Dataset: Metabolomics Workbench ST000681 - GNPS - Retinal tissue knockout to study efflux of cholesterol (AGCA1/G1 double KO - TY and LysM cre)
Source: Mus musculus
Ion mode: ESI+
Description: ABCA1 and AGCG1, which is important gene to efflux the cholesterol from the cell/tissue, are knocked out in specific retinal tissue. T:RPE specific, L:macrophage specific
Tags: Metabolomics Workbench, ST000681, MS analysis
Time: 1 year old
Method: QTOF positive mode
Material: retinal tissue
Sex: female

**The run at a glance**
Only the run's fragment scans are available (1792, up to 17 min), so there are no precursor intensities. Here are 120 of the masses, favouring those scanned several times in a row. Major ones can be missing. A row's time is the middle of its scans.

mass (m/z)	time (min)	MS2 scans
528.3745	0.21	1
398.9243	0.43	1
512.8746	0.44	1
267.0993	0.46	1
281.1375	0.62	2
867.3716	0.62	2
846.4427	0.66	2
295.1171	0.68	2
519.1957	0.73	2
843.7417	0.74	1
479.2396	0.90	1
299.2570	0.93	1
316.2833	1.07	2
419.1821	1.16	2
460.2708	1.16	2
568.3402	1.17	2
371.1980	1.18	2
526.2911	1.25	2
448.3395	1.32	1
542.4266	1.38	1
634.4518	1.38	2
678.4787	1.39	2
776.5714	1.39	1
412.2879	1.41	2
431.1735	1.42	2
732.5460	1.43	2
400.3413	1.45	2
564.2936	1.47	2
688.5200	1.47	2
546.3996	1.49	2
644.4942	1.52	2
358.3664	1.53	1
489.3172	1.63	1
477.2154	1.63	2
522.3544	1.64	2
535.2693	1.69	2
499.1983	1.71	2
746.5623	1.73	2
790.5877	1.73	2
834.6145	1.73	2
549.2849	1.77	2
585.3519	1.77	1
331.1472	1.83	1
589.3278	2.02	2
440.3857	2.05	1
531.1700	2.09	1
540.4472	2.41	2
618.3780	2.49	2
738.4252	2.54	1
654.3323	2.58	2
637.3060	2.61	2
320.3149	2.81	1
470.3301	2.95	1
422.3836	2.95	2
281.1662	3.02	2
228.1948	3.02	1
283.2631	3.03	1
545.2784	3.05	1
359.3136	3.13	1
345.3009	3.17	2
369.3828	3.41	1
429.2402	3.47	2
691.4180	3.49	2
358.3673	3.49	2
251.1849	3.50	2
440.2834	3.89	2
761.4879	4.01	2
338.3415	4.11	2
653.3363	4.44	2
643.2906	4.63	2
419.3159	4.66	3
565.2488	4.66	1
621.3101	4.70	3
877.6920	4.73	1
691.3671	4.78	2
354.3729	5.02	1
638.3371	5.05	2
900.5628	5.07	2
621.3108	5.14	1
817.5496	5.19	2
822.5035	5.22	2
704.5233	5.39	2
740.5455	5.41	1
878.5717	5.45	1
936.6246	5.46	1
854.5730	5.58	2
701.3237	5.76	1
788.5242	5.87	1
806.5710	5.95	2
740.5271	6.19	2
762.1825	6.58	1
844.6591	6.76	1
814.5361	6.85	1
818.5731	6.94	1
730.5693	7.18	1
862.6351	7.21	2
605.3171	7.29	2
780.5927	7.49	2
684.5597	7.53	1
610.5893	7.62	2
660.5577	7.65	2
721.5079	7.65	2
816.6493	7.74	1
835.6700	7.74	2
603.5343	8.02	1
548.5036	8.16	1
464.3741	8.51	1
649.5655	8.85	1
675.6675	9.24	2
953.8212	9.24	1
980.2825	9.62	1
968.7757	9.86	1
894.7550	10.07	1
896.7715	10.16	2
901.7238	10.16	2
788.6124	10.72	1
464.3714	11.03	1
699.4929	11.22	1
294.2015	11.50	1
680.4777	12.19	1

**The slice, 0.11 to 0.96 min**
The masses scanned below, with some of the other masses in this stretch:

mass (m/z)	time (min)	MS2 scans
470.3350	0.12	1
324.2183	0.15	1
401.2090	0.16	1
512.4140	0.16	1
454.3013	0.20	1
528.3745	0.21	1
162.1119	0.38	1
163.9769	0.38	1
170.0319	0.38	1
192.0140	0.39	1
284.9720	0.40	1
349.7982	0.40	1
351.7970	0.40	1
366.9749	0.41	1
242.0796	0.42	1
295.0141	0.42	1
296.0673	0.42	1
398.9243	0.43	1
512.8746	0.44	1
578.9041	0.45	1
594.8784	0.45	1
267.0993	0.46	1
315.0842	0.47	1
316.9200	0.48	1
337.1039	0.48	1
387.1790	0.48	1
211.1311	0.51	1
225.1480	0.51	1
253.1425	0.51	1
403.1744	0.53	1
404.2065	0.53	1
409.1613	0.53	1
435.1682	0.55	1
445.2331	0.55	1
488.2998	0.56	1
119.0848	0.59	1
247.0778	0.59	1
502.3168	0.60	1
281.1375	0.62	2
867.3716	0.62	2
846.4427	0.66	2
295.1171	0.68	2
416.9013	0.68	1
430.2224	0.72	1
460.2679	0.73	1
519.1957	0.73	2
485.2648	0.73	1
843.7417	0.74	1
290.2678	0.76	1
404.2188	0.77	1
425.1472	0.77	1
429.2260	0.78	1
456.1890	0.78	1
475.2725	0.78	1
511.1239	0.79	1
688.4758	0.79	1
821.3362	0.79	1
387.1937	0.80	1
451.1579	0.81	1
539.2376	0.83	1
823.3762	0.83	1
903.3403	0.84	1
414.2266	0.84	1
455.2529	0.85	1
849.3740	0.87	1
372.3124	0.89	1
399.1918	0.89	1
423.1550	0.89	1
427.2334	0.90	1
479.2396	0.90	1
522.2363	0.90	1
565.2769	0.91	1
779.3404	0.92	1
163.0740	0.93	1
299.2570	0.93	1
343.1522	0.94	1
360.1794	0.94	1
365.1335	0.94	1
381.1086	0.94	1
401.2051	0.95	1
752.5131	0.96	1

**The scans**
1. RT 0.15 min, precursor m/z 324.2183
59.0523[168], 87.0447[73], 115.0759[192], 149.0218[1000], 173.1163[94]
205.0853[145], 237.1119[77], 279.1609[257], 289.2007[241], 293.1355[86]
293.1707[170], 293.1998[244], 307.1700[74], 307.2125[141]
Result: Ion formula probably C18H30NO4+. Much of the strong signal is not assigned to this ion.

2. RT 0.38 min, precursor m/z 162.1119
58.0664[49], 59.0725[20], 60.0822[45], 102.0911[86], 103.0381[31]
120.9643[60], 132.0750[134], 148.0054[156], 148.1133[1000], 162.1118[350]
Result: Ion formula C7H16NO3+; adduct and structure open. This scan alone may not settle the call. Much of the strong signal is not assigned to this ion.

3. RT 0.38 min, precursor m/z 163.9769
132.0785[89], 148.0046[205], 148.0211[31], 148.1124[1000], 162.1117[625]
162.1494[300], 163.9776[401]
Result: No formula scored well. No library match.

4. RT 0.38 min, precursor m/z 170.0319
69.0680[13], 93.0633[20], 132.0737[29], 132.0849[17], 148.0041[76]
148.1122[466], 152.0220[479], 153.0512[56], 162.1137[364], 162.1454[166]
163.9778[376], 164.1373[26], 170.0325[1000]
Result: Losses from the precursor: H2O to 152.0220. No formula scored well. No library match.

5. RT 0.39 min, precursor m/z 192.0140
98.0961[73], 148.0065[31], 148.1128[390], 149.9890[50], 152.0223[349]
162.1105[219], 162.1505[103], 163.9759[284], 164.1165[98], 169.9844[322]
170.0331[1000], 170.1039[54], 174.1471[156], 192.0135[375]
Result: No formula scored well. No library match.

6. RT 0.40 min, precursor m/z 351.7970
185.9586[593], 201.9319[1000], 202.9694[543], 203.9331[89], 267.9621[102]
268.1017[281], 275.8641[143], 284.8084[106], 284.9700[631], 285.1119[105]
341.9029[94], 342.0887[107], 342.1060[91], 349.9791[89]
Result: Likely inorganic or metal-containing ion. Estimated probability 0.65.

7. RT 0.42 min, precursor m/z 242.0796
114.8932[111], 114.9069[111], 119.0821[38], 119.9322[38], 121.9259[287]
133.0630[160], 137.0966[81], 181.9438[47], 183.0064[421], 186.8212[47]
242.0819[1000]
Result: Losses from the precursor: C3H9N to 183.0064. No formula scored well. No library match.

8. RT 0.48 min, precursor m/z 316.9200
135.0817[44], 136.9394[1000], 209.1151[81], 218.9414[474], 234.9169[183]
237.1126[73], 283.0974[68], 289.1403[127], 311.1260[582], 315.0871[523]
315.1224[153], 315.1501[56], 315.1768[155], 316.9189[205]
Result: Reads as salt cluster ion (C4H9O8PNaK2+). Estimated probability 0.96.

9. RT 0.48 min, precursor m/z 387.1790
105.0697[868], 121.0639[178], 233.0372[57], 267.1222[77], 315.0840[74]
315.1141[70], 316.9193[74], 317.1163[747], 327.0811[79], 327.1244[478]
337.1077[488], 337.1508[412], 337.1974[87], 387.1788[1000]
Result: Tentatively Cc1ccc(C2OC3COC(c4ccc(C)cc4)OC3C(C(O)CO)O2)cc1 (C22H26O6, [M+H]+). Estimated probability 0.52.
Peaks:
  387.1788 C22H27O6+ (precursor)
  327.1244 C19H19O5+
  317.1163 C21H17O3+
  267.1222 C14H19O5+
  121.0639 C8H9O+
  105.0697 C8H9+
Chance of each structure for C22H26O6 [M+H]+:
  Cc1ccc(C2OC3COC(c4ccc(C)cc4)OC3C(C(O)CO)O2)cc1 52%
  not listed 48%

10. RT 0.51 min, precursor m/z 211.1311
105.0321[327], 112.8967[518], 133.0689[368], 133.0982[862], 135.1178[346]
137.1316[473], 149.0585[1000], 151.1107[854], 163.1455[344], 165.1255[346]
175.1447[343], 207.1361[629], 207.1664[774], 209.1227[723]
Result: Losses from the precursor: CH2O2 to 165.1255, C2H4O2 to 151.1107. No formula scored well. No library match.

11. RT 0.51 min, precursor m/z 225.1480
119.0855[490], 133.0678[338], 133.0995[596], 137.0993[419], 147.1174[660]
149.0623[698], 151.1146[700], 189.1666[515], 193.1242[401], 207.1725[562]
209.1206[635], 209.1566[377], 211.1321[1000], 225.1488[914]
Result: Ion formula probably C13H21O3+. Much of the strong signal is not assigned to this ion.

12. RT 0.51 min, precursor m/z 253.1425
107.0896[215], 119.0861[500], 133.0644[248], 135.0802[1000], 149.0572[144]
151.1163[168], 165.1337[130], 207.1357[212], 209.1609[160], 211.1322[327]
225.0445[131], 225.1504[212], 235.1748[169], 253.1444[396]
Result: Ion formula probably C14H21O4+. The call may need more than this one scan. Estimated probability 0.80.
Peaks:
  253.1444 C14H21O4+ (precursor)
  211.1322 C12H19O3+
  135.0802 C9H11O+
  133.0644 C9H9O+
  119.0861 C9H11+

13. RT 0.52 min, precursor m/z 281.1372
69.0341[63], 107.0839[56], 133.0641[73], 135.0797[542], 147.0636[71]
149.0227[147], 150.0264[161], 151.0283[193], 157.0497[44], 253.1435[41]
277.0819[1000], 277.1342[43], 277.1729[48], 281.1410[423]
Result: Ion formula probably C15H21O5+. This scan alone may not settle the call. Much of the strong signal is not assigned to this ion.

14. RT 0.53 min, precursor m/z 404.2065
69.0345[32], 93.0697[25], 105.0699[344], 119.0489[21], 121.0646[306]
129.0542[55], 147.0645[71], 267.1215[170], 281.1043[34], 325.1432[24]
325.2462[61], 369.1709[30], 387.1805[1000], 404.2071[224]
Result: Appears at about the same time as scan 9, and the two masses fit one molecule, C22H26O6, as [M+H]+ there and [M+NH4]+ here. That would make the ion C22H30NO6+.
Peaks:
  404.2071 C22H30NO6+ (precursor)
  387.1805 C22H27O6+
  267.1215 C14H19O5+
  147.0645 C6H11O4+
  129.0542 C6H9O3+
  121.0646 C8H9O+
  105.0699 C8H9+
Chance of each structure for C22H26O6 [M+NH4]+:
  Cc1ccc(C2OC3COC(c4ccc(C)cc4)OC3C(C(O)CO)O2)cc1 47%
  Cc1cccc(C2OC3COC(c4cccc(C)c4)OC3C(C(O)CO)O2)c1 6%
  Cc1ccccc1C1OC2COC(c3ccccc3C)OC2C(C(O)CO)O1 5%
  Cc1ccc(C2OCC(C3OC(c4ccc(C)cc4)OC3C(O)CO)O2)cc1 4%
  not listed 38%

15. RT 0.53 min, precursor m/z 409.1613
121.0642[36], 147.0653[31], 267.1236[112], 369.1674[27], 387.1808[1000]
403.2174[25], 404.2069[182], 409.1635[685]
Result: Elutes with scan 9, and the two masses fit one molecule, C22H26O6, as [M+H]+ there and [M+Na]+ here. The ion is then C22H26NaO6+.

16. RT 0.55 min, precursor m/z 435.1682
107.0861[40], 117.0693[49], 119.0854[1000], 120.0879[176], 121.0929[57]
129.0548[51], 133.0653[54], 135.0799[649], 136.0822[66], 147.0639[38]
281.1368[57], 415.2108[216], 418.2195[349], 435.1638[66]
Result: Small ions: 129.0548 C6H9O3+, 119.0854 C9H11+. No formula scored well. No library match.

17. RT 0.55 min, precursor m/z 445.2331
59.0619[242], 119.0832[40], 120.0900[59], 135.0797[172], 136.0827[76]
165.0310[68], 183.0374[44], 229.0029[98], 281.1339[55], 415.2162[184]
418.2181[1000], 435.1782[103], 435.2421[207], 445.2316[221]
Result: Ion formula probably C24H33N2O6+. Another ion of the same compound would help confirm this. Much of the strong signal is not assigned to this ion.

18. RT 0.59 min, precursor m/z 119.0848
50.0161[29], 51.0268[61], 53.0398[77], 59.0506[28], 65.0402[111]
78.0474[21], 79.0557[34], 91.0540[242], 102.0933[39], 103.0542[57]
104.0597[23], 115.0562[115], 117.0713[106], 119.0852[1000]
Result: Losses from the precursor: C2H4 to 91.0540. Small ions: 103.0542 C8H7+, 91.0540 C7H7+. No formula scored well. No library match.

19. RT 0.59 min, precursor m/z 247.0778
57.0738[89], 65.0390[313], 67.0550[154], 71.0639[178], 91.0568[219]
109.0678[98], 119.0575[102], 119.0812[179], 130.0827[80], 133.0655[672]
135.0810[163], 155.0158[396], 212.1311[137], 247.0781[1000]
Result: Ion formula probably C14H15O2S+. Estimated probability 0.72. Class: Benzene and substituted derivatives. This scan alone may not settle the call.
Peaks:
  247.0781 C14H15O2S+ (precursor)
  155.0158 C7H7O2S+
  135.0810 C9H11O+
  133.0655 C9H9O+
  67.0550 C5H7+
  65.0390 C5H5+
Chance of each structure for C14H14O2S [M+H]+:
  1-methyl-4-(4-methylphenyl)sulfonylbenzene, Cc1ccc(S(=O)(=O)c2ccc(C)cc2)cc1 24%
  not listed 76%

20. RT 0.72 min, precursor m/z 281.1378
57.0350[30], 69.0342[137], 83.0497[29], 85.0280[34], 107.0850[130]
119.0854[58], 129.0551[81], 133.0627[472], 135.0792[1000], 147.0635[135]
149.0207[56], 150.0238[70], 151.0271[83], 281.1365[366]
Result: Losses from the precursor: C6H10O4 to 135.0792. Small ions: 129.0551 C6H9O3+, 119.0854 C9H11+, 107.0850 C8H11+, 69.0342 C4H5O+. No formula scored well. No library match.

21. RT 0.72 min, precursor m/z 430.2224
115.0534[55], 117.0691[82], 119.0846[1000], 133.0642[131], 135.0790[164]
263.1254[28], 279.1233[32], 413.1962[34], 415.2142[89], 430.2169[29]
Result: C24H32NO6+; most likely C24H28O6 as [M+NH4]+. No structure assigned. Estimated probability 0.80.
Peaks:
  133.0642 C9H9O+
  119.0846 C9H11+
  117.0691 C9H9+
  115.0534 C9H7+

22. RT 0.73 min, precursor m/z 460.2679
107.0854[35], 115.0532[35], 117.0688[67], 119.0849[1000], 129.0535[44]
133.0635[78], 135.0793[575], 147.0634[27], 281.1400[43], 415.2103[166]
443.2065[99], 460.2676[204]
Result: Losses from the precursor: C2H7N to 415.2103. Small ions: 119.0849 C9H11+. No formula scored well. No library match.

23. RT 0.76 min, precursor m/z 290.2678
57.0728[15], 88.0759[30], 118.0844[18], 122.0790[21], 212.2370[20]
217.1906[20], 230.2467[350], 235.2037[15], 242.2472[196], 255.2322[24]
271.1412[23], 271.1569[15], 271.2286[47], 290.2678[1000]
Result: Ion formula C16H36NO3+; adduct and structure open. Estimated probability 0.95. Class: Organonitrogen compounds. This scan alone may not settle the call.
Peaks:
  290.2678 C16H36NO3+ (precursor)
  255.2322 C16H31O2+
  242.2472 C15H32NO+
  230.2467 C14H32NO+
  212.2370 C14H30N+
  88.0759 C4H10NO+

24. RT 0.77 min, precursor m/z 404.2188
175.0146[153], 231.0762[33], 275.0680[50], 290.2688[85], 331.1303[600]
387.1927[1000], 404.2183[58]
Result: Likely metal adduct ion. Estimated probability 0.57.

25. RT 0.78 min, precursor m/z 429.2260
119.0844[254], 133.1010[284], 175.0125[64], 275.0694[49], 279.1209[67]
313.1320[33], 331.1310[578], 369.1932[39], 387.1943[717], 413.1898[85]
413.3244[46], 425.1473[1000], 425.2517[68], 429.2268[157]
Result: Ion formula probably C25H33O6+. This scan alone may not settle the call. Much of the strong signal is not assigned to this ion.

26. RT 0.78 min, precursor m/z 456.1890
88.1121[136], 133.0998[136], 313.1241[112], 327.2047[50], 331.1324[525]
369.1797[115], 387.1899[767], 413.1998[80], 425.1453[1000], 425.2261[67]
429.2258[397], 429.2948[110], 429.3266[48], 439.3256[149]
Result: Losses from the precursor: CH5N to 425.1453. Small ions: 88.1121 C5H14N+. No formula scored well. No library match.

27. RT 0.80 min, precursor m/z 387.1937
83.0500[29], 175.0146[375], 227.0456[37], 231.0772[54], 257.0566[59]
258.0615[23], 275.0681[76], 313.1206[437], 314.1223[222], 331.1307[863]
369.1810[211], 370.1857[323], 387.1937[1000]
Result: Losses from the precursor: H2O to 369.1810, C4H8 to 331.1307. Formula candidates: C19H32O6P+ 0.79. The first would be C19H31O6P as [M+H]+. Assuming C19H32O6P+: fragment formulas: 369.1810 C19H30O5P+, 331.1307 C15H24O6P+, 313.1206 C15H22O5P+, 275.0681 C11H16O6P+, 257.0566 C11H14O5P+, 231.0772 C10H16O4P+, 227.0456 C10H12O4P+, 175.0146 C6H8O4P+. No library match.

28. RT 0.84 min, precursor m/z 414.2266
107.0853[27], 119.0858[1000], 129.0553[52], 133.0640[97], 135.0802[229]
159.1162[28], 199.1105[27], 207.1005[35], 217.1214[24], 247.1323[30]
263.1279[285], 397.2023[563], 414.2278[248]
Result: Ion formula C24H32NO5+; adduct and structure open. Estimated probability 0.99.
Peaks:
  414.2278 C24H32NO5+ (precursor)
  397.2023 C24H29O5+
  263.1279 C15H19O4+
  135.0802 C9H11O+
  133.0640 C9H9O+
  129.0553 C6H9O3+
  119.0858 C9H11+

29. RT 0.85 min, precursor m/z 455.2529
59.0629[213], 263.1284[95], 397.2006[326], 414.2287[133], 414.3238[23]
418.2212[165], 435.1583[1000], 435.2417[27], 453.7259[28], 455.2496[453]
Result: Ion formula probably C26H35N2O5+. Another ion of the same compound would help confirm this.

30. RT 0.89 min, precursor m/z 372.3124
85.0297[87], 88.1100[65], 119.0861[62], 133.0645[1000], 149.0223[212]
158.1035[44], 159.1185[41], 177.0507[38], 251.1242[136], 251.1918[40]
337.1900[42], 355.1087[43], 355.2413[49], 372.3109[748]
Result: Ion formula probably C21H42NO4+. Estimated probability 0.68.
Peaks:
  372.3109 C21H42NO4+ (precursor)
  133.0645 C9H9O+
  119.0861 C9H11+

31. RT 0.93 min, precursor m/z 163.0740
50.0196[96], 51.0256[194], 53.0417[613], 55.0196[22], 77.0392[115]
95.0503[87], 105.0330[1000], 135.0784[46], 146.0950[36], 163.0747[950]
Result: C10H11O2+; most likely C10H10O2 as [M+H]+. No structure assigned. Estimated probability 0.87.
Peaks:
  163.0747 C10H11O2+ (precursor)
  105.0330 C7H5O+
  77.0392 C6H5+
Chance of each structure for C10H10O2 [M+H]+:
  Benzoylacetone, CC(=O)CC(=O)c1ccccc1 21%
  cyclopropyl benzoate, O=C(OC1CC1)c1ccccc1 13%
  5-hex-2-ynylidenefuran-2-one, CCCC#CC=C1C=CC(=O)O1 6%
  Allyl benzoate, C=CCOC(=O)c1ccccc1 6%
  prop-1-en-2-yl benzoate, C=C(C)OC(=O)c1ccccc1 6%
  not listed 48%

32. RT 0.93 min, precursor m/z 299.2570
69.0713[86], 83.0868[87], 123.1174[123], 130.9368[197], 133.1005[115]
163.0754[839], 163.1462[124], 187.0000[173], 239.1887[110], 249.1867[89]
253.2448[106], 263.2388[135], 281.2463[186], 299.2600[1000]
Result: Losses from the precursor: H2O to 281.2463. Formula candidates: C18H35O3+ 0.76. Assuming C18H35O3+: fragment formulas: 281.2463 C18H33O2+, 133.1005 C10H13+, 123.1174 C9H15+. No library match.

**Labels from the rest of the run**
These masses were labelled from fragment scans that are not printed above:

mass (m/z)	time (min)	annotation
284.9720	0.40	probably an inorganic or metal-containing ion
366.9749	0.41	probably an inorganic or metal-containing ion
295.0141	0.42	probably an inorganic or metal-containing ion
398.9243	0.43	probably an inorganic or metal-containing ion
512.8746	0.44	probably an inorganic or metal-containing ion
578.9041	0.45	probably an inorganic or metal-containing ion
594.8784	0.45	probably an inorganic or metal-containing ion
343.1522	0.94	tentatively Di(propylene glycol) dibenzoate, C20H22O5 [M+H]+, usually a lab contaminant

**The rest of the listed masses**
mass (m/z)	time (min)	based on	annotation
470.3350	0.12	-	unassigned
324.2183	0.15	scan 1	tentatively C18H30NO4+ (the spectrum may be mixed)
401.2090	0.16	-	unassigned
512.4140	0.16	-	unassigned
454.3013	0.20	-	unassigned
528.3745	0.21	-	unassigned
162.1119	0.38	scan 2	probably C7H16NO3+ (the spectrum may be mixed)
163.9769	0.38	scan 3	unassigned
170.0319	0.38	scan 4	unassigned
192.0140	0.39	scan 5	unassigned
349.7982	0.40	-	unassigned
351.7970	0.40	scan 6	probably an inorganic or metal-containing ion
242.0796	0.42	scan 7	unassigned
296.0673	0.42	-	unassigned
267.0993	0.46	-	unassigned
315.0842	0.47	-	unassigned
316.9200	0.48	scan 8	probably a salt cluster ion
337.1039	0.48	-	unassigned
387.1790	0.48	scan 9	tentatively Cc1ccc(C2OC3COC(c4ccc(C)cc4)OC3C(C(O)CO)O2)cc1, C22H26O6 [M+H]+
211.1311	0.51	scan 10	unassigned
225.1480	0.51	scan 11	tentatively C13H21O3+ (the spectrum may be mixed)
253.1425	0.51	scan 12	tentatively C14H21O4+
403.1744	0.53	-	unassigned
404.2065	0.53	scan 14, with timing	probably [M+NH4]+ of the molecule that gives 387.1790 (C22H26O6)
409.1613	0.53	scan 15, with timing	probably [M+Na]+ of the molecule that gives 387.1790 (C22H26O6)
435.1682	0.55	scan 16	unassigned
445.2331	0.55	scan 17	tentatively C24H33N2O6+ (the spectrum may be mixed)
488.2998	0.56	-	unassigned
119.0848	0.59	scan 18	unassigned
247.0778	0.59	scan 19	tentatively C14H15O2S+
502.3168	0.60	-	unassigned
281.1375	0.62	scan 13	tentatively C15H21O5+ (the spectrum may be mixed)
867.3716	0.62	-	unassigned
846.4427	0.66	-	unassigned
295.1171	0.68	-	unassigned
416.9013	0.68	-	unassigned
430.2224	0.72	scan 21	probably C24H28O6 [M+NH4]+
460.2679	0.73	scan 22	unassigned
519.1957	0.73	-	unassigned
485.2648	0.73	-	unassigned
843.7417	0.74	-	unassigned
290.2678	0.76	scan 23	probably C16H36NO3+
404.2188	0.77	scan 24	probably a metal adduct ion
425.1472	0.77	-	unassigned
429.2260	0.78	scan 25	tentatively C25H33O6+ (the spectrum may be mixed)
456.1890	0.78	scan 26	unassigned
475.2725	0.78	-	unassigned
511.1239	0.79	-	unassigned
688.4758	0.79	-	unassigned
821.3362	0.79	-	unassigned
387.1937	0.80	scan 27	unassigned
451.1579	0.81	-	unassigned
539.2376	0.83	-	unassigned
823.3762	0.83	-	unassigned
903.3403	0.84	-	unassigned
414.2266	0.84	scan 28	C24H32NO5+
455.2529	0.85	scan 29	tentatively C26H35N2O5+
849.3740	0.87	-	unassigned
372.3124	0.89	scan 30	tentatively C21H42NO4+
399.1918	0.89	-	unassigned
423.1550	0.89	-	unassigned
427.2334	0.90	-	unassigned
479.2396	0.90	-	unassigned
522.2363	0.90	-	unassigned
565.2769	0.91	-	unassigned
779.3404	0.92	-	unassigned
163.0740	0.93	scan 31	probably C10H10O2 [M+H]+
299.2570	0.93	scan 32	unassigned
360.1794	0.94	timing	probably [M+NH4]+ of the molecule that gives 343.1522 (tentatively Di(propylene glycol) dibenzoate), usually a lab contaminant
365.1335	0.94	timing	probably [M+Na]+ of the molecule that gives 343.1522 (tentatively Di(propylene glycol) dibenzoate), usually a lab contaminant
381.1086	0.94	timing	probably [M+K]+ of the molecule that gives 343.1522 (tentatively Di(propylene glycol) dibenzoate), usually a lab contaminant
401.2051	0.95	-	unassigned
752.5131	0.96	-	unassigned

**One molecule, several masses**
- At 0.48 min, 3 masses probably come from one molecule, tentatively Cc1ccc(C2OC3COC(c4ccc(C)cc4)OC3C(C(O)CO)O2)cc1 (C22H26O6): 387.1790 [M+H]+, 409.1613 [M+Na]+ and 404.2065 [M+NH4]+.
- At 0.94 min, 4 masses probably come from one molecule, tentatively Di(propylene glycol) dibenzoate (C20H22O5), usually a lab contaminant: 343.1522 [M+H]+, 365.1335 [M+Na]+, 360.1794 [M+NH4]+ and 381.1086 [M+K]+.